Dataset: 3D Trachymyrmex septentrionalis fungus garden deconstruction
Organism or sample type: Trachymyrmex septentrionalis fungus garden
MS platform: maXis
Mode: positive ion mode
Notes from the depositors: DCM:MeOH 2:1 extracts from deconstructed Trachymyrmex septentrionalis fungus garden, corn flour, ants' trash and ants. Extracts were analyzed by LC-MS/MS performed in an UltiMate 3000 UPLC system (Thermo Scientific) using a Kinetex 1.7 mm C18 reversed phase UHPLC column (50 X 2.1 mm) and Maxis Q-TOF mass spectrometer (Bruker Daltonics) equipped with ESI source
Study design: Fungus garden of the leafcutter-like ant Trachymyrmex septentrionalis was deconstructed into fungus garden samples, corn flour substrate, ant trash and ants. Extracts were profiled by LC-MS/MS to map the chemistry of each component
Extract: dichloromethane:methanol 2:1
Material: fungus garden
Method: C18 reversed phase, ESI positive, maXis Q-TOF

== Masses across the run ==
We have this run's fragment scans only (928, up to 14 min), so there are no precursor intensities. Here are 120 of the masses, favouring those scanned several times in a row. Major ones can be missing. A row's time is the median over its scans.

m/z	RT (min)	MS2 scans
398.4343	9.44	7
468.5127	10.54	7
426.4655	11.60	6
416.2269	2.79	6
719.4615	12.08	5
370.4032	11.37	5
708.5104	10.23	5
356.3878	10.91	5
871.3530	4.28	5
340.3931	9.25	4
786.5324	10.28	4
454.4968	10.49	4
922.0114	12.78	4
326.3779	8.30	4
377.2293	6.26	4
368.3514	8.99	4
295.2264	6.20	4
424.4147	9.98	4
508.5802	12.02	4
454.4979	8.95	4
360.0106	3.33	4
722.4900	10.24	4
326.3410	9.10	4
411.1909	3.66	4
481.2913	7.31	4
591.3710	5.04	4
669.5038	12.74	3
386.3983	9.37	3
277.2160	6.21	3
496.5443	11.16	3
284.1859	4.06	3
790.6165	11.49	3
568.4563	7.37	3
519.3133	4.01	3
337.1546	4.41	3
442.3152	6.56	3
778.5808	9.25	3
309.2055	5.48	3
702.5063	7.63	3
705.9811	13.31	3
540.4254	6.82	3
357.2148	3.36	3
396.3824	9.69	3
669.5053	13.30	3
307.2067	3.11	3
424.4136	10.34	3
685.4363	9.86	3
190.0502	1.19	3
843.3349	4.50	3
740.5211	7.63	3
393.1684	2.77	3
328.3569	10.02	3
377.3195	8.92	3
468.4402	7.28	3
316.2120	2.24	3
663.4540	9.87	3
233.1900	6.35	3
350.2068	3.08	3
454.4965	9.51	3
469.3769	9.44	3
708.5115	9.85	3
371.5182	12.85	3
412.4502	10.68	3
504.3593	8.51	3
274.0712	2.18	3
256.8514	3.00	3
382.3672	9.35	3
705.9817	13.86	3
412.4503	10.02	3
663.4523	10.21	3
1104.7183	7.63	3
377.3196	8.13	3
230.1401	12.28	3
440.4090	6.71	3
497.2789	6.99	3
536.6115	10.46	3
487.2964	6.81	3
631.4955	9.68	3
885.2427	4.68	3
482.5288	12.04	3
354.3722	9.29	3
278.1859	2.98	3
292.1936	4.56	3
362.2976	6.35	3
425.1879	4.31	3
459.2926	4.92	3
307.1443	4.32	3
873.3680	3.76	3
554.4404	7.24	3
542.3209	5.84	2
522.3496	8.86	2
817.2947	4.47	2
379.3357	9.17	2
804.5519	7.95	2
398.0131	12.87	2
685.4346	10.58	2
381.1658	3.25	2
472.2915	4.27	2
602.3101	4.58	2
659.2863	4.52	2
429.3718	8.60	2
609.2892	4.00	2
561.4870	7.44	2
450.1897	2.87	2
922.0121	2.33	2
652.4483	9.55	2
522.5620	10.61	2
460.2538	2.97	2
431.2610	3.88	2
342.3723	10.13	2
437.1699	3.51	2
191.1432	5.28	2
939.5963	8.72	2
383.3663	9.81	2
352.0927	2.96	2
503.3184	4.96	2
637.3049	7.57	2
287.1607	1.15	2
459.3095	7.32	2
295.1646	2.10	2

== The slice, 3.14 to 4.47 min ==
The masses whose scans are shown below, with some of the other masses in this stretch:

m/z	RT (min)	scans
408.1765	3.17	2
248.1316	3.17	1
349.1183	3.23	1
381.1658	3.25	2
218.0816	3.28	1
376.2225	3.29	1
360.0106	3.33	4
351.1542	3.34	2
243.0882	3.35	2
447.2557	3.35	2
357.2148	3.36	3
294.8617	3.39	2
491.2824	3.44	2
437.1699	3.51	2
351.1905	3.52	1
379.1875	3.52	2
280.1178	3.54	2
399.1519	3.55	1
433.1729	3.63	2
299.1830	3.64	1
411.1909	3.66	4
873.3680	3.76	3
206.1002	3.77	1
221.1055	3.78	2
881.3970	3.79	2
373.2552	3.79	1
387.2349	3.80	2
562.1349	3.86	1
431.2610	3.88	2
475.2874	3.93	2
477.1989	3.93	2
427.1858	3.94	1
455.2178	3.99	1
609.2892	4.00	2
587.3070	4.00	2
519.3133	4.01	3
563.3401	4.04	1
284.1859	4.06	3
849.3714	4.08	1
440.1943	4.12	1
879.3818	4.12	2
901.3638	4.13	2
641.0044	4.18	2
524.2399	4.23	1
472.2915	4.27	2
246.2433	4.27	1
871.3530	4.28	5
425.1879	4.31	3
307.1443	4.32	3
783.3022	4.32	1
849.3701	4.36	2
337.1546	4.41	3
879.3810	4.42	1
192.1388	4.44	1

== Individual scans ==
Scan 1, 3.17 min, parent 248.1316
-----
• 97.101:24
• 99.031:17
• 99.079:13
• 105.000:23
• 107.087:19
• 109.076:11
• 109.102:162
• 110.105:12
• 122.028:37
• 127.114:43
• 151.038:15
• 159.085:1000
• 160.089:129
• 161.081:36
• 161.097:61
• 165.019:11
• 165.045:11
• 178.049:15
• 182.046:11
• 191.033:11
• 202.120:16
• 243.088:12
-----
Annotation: Ion formula C11H22NO3S+; adduct and structure open. Confidence 0.97. Likely class: Carboxylic acids and derivatives.
Annotated peaks: 109.102 C8H13+ | 159.085 C8H15OS+ | 161.097 C11H13O+

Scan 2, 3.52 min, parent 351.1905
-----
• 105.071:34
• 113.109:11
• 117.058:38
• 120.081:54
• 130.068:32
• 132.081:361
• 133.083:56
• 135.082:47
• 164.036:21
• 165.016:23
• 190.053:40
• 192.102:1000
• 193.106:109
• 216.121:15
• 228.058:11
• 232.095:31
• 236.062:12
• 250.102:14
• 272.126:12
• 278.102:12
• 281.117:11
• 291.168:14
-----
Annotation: Ion C18H27N2O5+, likely [M+H]+ of C18H26N2O5; structure open. Confidence 0.93. Likely class: Carboxylic acids and derivatives.
Annotated peaks: 120.081 C8H10N+ | 132.081 C9H10N+ | 135.082 C9H11O+ | 192.102 C11H14NO2+
Chance of each structure for C18H26N2O5 [M+H]+: CC(C)CC(NC(=O)C(Cc1ccccc1)NCCC(=O)O)C(=O)O (0.37) | not listed (0.63)

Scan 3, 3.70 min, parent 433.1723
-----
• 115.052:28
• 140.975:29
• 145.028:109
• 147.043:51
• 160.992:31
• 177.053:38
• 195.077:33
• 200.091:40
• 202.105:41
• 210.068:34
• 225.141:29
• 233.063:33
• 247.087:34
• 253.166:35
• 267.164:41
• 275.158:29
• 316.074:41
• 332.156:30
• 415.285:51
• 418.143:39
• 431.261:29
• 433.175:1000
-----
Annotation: Tentatively COc1cc(C=CC(=O)NCCCCNC(=O)C=Cc2ccc(O)cc2)ccc1O (C23H26N2O5, [M+Na]+). Confidence 0.66. Likely class: Cinnamic acids and derivatives. This ion alone may not settle the call.
Annotated peaks: 145.028 C9H5O2+ | 147.043 C7H8NaO2+ | 177.053 C8H10NaO3+ | 195.077 C9H11N2O3+ | 200.091 C7H15NNaO4+ | 202.105 C7H17NNaO4+ | 210.068 C14H10O2+• | 247.087 C16H11N2O+ | 267.164 C18H21NO+• | 433.175 C23H26N2NaO5+ (precursor)

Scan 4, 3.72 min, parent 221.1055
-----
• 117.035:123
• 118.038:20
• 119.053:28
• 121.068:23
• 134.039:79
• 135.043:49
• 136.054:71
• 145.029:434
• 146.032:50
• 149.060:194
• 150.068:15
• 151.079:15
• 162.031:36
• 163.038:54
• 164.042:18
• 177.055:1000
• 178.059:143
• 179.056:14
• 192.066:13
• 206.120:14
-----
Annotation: Probably not a sample metabolite as such: calcium adduct ion, CaC6H19N3O3+. Confidence 0.62.

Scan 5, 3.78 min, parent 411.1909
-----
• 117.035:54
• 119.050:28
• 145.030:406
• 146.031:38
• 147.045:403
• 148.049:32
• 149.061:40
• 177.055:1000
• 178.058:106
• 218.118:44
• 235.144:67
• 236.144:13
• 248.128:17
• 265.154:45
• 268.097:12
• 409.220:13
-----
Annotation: Comes out with scan 3, and the two masses fit one molecule, C23H26N2O5, as [M+Na]+ there and [M+H]+ here. Likely COc1cc(C=CC(=O)NCCCCNC(=O)C=Cc2ccc(O)cc2)ccc1O (C23H26N2O5, [M+H]+). Confidence 0.72. Likely class: Cinnamic acids and derivatives.
Annotated peaks: 145.030 C9H5O2+ | 147.045 C9H7O2+ coumaroyl acylium | 149.061 C9H9O2+ | 177.055 C10H9O3+ feruloyl acylium | 218.118 C13H16NO2+ (piece *CCCCNC(=O)C=Cc1ccc(O)cc1) | 235.144 C13H19N2O2+ (piece *NCCCCNC(=O)C=Cc1ccc(O)cc1)
Chance of each structure for C23H26N2O5 [M+H]+: COc1cc(C=CC(=O)NCCCCNC(=O)C=Cc2ccc(O)cc2)ccc1O (0.72) | Coumaroyl feruloylputrescine, COc1cc(C=CC(=O)N(CCCCN)C(=O)C=Cc2ccc(O)cc2)ccc1O (0.04) | not listed (0.24)

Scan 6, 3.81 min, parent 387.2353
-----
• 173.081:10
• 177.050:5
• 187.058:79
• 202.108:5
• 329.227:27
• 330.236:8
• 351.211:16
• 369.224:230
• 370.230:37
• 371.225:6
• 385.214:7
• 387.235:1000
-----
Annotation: Ion C18H36NaO7+, likely [M+Na]+ of C18H36O7; structure open. Confidence 0.92. Likely class: Fatty Acyls. This scan alone may not settle the call.
Annotated peaks: 173.081 C8H13O4+ | 187.058 C6H12NaO5+ | 369.224 C18H34NaO6+ | 387.235 C18H36NaO7+ (precursor)
Chance of each structure for C18H36O7 [M+Na]+: [(2R,3R,4R,5S)-2,3,4,5,6-pentahydroxyhexyl] dodecanoate, CCCCCCCCCCCC(=O)OCC(O)C(O)C(O)C(O)CO (0.14) | CCCCCCCCCCCC(=O)OC(CO)C(O)C(O)C(O)CO (0.13) | CCCCCCCCCCCC(=O)OC(C(O)CO)C(O)C(O)CO (0.05) | not listed (0.68)

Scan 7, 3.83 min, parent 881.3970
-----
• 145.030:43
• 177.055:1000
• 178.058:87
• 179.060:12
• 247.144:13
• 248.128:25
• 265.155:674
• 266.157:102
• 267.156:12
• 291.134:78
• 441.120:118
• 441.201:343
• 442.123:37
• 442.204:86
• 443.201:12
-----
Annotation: Ion formula C48H57N4O12+; adduct and structure open. Confidence 0.97. Likely class: Cinnamic acids and derivatives.
Annotated peaks: 145.030 C9H5O2+ | 177.055 C10H9O3+ | 265.155 C14H21N2O3+ | 291.134 C15H19N2O4+

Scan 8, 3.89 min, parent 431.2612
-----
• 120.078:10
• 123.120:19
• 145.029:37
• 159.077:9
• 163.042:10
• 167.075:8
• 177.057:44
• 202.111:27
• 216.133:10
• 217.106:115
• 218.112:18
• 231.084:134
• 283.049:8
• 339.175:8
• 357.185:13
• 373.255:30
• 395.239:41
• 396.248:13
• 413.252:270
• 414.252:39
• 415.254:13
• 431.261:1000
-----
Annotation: Ion C20H40NaO8+, likely [M+Na]+ of C20H40O8; structure open. This scan alone may not settle the call. Confidence 0.92.
Annotated peaks: 145.029 C9H5O2+ | 217.106 C8H18NaO5+ | 231.084 C8H16NaO6+ | 373.255 C18H38NaO6+ | 413.252 C20H38NaO7+ | 431.261 C20H40NaO8+ (precursor)

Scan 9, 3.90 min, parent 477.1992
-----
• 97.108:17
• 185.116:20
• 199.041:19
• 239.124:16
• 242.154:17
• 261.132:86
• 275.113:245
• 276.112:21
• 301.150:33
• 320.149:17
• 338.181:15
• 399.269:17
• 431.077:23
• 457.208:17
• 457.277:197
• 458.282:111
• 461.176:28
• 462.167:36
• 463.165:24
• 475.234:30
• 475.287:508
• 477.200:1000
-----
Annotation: Tentative composition C25H30N2NaO6+. This ion alone may not settle the call.

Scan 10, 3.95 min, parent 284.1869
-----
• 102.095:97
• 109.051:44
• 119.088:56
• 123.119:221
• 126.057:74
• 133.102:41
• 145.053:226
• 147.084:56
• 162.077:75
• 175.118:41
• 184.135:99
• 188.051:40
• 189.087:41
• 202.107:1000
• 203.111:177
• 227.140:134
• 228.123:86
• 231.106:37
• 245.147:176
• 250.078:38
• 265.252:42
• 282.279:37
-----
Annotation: Tentative composition C15H26NO4+. This scan alone may not settle the call.

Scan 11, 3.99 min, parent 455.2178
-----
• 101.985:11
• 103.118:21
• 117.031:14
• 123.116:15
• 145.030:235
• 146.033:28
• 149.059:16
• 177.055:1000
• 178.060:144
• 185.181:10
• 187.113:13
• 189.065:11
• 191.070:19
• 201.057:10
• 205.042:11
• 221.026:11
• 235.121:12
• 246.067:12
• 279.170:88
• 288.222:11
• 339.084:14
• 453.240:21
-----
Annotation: Ion C25H31N2O6+, likely [M+H]+ of C25H30N2O6; structure open. Confidence 0.98.
Annotated peaks: 145.030 C9H5O2+ | 177.055 C10H9O3+ | 279.170 C15H23N2O3+
Chance of each structure for C25H30N2O6 [M+H]+: COc1cc(C=CC(=O)NCCCCCNC(=O)C=Cc2ccc(O)c(OC)c2)ccc1O (in silico) (0.21) | not listed (0.79)

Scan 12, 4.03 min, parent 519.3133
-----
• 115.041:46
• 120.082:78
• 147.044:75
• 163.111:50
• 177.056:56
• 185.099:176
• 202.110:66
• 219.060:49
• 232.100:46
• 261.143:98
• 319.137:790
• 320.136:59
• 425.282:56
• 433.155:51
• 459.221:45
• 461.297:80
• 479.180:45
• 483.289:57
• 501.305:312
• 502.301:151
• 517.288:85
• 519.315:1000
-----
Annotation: Mass differences fit H2O to 501.305. Small ions: 120.082 C8H10N+. Formula: undetermined. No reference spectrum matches.

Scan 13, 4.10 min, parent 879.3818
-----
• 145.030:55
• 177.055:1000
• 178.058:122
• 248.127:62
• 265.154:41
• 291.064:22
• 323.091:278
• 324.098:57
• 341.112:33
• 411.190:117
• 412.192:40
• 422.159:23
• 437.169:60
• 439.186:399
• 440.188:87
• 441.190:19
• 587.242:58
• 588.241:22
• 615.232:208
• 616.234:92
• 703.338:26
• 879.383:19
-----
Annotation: Ion C48H55N4O12+, likely [M+H]+ of C48H54N4O12; structure open. Confidence 0.74.
Annotated peaks: 145.030 C9H5O2+ | 177.055 C10H9O3+ | 324.098 C17H14N3O4+ | 879.383 C48H55N4O12+ (precursor)

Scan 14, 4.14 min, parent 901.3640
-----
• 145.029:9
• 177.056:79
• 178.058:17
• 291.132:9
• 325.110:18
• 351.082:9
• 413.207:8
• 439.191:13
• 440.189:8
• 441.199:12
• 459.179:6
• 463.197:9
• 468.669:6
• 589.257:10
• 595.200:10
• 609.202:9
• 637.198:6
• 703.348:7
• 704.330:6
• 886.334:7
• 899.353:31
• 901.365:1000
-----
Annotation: Appears at about the same time as scan 13, and together they fit one molecule, C48H54N4O12, as [M+H]+ there and [M+Na]+ here. That would make the ion C48H54N4NaO12+.
Annotated peaks: 145.029 C9H5O2+ | 177.056 C10H9O3+ | 901.365 C48H54N4NaO12+ (precursor)

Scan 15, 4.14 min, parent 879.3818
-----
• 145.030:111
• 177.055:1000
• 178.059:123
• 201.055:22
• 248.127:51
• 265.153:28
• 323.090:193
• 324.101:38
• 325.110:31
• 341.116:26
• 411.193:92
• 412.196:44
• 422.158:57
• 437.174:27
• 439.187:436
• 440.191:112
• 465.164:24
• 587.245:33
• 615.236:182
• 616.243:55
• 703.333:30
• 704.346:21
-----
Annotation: Ion C48H55N4O12+, likely [M+H]+ of C48H54N4O12; structure open. Confidence 0.73.
Annotated peaks: 145.030 C9H5O2+ | 177.055 C10H9O3+ | 323.090 C14H15N2O7+ | 411.193 C23H27N2O5+

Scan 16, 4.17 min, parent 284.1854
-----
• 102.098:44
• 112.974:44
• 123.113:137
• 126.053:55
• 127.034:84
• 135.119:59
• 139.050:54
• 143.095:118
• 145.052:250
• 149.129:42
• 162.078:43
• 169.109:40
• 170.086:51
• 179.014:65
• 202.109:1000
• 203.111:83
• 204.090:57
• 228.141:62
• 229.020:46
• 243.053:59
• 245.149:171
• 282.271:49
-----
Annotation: Tentative composition C15H26NO4+. Confidence 0.81.
Annotated peaks: 145.052 C9H7NO+• | 202.109 C9H16NO4+

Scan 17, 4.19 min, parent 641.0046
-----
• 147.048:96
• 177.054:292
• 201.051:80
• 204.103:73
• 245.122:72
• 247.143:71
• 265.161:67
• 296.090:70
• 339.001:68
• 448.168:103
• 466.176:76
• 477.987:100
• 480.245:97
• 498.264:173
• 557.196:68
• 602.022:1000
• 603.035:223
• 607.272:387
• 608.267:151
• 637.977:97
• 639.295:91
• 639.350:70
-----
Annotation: Formula: undetermined. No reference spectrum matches.

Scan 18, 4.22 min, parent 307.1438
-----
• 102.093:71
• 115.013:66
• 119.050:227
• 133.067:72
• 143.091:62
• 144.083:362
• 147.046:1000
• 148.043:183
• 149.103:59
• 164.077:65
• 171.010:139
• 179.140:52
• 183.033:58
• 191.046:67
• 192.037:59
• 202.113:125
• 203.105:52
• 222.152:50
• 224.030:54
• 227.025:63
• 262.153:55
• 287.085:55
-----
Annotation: Ion formula C19H19N2O2+; adduct and structure open. This scan alone may not settle the call. Some main peaks are unassigned, so the spectrum may be mixed.

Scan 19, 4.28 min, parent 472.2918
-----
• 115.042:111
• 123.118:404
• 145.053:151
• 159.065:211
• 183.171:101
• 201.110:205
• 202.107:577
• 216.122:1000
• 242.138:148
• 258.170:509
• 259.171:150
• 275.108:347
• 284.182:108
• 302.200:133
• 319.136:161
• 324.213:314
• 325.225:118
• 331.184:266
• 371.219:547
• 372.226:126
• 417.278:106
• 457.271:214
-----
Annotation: Small ions: 123.118 C9H15+. Formula: undetermined. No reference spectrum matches.

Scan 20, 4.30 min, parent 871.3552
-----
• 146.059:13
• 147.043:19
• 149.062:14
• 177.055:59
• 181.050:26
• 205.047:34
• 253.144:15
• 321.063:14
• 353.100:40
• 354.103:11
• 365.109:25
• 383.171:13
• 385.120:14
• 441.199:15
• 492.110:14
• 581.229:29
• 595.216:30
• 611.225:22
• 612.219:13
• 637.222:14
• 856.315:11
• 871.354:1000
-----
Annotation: Tentative composition C47H52N4NaO11+. This ion alone may not settle the call. Confidence 0.57.
Annotated peaks: 146.059 C7H9NNaO+ | 147.043 C7H8NaO2+ | 177.055 C10H9O3+ | 871.354 C47H52N4NaO11+ (precursor)

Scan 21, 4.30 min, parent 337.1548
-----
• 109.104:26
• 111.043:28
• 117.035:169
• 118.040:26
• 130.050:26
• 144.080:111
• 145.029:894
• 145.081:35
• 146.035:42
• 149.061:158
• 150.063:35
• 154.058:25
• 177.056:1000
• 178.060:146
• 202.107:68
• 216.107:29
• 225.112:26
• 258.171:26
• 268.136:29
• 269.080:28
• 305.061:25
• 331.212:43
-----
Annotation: Likely COc1cc(C=CC(=O)NCCc2c[nH]c3ccccc23)ccc1O (C20H20N2O3, [M+H]+). Confidence 0.73.
Annotated peaks: 117.035 C8H5O+ | 145.029 C9H5O2+ | 149.061 C9H9O2+ (piece *C=Cc1ccc(O)c(OC)c1) | 177.056 C10H9O3+ feruloyl acylium
Chance of each structure for C20H20N2O3 [M+H]+: COc1cc(C=CC(=O)NCCc2c[nH]c3ccccc23)ccc1O (0.73) | not listed (0.27)

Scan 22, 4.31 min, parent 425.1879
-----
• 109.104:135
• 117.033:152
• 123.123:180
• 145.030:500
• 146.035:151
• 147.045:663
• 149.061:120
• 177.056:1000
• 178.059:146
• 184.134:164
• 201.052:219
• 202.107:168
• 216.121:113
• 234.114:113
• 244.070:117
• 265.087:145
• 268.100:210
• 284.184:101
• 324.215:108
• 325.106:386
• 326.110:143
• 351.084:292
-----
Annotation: Formula: undetermined. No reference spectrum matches.

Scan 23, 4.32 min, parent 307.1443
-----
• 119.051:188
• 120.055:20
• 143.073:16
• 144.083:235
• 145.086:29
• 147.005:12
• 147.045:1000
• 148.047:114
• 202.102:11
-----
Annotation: Tentatively O=C(C=Cc1ccc(O)cc1)NCCc1c[nH]c2ccccc12 (C19H18N2O2, [M+H]+). Confidence 0.57. Likely class: Indoles and derivatives.
Annotated peaks: 119.051 C8H7O+ | 147.045 C9H7O2+
Chance of each structure for C19H18N2O2 [M+H]+: O=C(C=Cc1ccc(O)cc1)NCCc1c[nH]c2ccccc12 (0.57) | O=C(C=Cc1ccc(O)cc1)NCCc1cc2ccccc2[nH]1 (0.03) | not listed (0.40)

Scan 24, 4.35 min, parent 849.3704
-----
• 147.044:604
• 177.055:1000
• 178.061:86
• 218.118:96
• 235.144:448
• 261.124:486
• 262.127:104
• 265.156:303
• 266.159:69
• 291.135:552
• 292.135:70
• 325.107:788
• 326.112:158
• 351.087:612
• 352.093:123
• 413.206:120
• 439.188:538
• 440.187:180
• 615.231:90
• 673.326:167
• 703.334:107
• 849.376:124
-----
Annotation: Ion C47H53N4O11+, likely [M+H]+ of C47H52N4O11; structure open. Confidence 0.78.
Annotated peaks: 147.044 C9H7O2+ | 177.055 C10H9O3+ | 218.118 C13H16NO2+ | 235.144 C13H19N2O2+ | 261.124 C14H17N2O3+ | 265.156 C14H21N2O3+ | 291.135 C15H19N2O4+ | 292.135 C19H18NO2+ | 439.188 C24H27N2O6+ | 615.231 C29H35N4O11+ | 849.376 C47H53N4O11+ (precursor)

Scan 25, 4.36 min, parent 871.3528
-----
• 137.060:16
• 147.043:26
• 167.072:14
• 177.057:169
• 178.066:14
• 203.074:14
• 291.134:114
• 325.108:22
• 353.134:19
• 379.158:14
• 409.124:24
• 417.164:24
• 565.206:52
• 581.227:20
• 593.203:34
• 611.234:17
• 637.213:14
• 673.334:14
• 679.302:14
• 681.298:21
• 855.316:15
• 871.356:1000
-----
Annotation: Elutes with scan 24, and the two masses fit one molecule, C47H52N4O11, as [M+H]+ there and [M+Na]+ here. That would make the ion C47H52N4NaO11+.
Annotated peaks: 137.060 C8H9O2+ | 147.043 C7H8NaO2+ | 178.066 C13H8N+ | 871.356 C47H52N4NaO11+ (precursor)

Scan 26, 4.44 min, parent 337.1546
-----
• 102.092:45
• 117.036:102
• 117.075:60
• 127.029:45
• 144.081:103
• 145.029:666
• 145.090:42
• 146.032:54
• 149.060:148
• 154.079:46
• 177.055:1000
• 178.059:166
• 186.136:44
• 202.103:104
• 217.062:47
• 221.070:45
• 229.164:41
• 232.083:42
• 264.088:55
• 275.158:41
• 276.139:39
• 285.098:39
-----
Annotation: Tentatively COc1cc(C=CC(=O)NCCc2c[nH]c3ccccc23)ccc1O (C20H20N2O3, [M+H]+). Confidence 0.58.
Annotated peaks: 102.092 C5H12NO+ | 144.081 C10H10N+ | 145.029 C9H5O2+ | 149.060 C9H9O2+ | 177.055 C10H9O3+ | 217.062 C11H9N2O3+
Chance of each structure for C20H20N2O3 [M+H]+: COc1cc(C=CC(=O)NCCc2c[nH]c3ccccc23)ccc1O (0.58) | COc1cc(C=CC(=O)NCCc2cc3ccccc3[nH]2)ccc1O (0.04) | not listed (0.38)

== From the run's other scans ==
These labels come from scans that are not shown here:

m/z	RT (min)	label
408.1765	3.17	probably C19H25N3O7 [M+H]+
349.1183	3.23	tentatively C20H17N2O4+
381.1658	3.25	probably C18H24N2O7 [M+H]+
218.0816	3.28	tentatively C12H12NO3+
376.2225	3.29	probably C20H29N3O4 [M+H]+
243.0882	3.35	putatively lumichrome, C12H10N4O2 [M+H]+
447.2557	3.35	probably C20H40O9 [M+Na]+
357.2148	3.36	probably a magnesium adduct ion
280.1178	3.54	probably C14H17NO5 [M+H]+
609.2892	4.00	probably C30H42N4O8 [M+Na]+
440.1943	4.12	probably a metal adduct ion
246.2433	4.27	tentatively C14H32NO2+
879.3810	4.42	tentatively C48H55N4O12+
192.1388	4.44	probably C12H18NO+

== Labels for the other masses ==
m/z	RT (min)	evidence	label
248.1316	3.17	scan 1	C11H22NO3S+
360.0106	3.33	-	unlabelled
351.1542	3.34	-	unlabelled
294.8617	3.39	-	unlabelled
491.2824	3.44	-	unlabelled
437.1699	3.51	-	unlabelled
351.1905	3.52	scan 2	probably C18H26N2O5 [M+H]+
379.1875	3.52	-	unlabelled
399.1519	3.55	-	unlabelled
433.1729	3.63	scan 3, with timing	probably [M+Na]+ of the molecule that gives 411.1909 (C23H26N2O5)
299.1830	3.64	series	probably a PEG-type polymer or detergent, one of a series 44.026 Da apart in neutral mass
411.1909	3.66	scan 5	likely COc1cc(C=CC(=O)NCCCCNC(=O)C=Cc2ccc(O)cc2)ccc1O, C23H26N2O5 [M+H]+
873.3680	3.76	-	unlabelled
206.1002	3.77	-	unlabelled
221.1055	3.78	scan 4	probably a calcium adduct ion
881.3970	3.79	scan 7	C48H57N4O12+
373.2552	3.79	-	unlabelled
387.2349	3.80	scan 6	probably C18H36O7 [M+Na]+, in a PEG-type series, so probably a contaminant
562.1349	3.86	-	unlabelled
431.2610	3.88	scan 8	probably C20H40O8 [M+Na]+, in a PEG-type series, so probably a contaminant
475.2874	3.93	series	probably a PEG-type polymer or detergent, one of a series 44.026 Da apart in neutral mass
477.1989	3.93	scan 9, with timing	probably [M+Na]+ of the molecule that gives 455.2178 (C25H30N2O6)
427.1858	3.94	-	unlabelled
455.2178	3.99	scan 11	probably C25H30N2O6 [M+H]+
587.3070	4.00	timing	probably [M+H]+ of the molecule that gives 609.2892 (C30H42N4O8)
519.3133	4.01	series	probably a PEG-type polymer or detergent, one of a series 44.026 Da apart in neutral mass
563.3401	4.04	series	probably a PEG-type polymer or detergent, one of a series 44.026 Da apart in neutral mass
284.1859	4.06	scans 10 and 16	tentatively C15H26NO4+
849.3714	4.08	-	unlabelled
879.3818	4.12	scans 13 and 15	probably C48H54N4O12 [M+H]+
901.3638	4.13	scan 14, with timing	probably [M+Na]+ of the molecule that gives 879.3818 (C48H54N4O12)
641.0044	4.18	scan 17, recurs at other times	unlabelled (perhaps background, or a peak's tail)
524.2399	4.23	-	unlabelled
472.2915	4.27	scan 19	unlabelled
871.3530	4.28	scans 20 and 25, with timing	probably [M+Na]+ of the molecule that gives 849.3701 (C47H52N4O11)
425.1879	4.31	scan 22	unlabelled
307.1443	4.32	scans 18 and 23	tentatively O=C(C=Cc1ccc(O)cc1)NCCc1c[nH]c2ccccc12, C19H18N2O2 [M+H]+
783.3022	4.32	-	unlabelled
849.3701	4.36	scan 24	probably C47H52N4O11 [M+H]+
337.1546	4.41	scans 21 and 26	likely COc1cc(C=CC(=O)NCCc2c[nH]c3ccccc23)ccc1O, C20H20N2O3 [M+H]+

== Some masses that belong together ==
- At 3.66 min, 2 masses probably come from one molecule, likely COc1cc(C=CC(=O)NCCCCNC(=O)C=Cc2ccc(O)cc2)ccc1O (C23H26N2O5): 411.1909 [M+H]+ and 433.1729 [M+Na]+.
- At 3.99 min, 2 masses probably come from one molecule, C25H30N2O6: 455.2178 [M+H]+ and 477.1989 [M+Na]+.
- At 4.00 min, 2 masses probably come from one molecule, C30H42N4O8: 609.2892 [M+Na]+ and 587.3070 [M+H]+.
- At 4.12 min, 2 masses probably come from one molecule, C48H54N4O12: 879.3818 [M+H]+ and 901.3638 [M+Na]+.
- At 4.36 min, 2 masses probably come from one molecule, C47H52N4O11: 849.3701 [M+H]+ and 871.3530 [M+Na]+.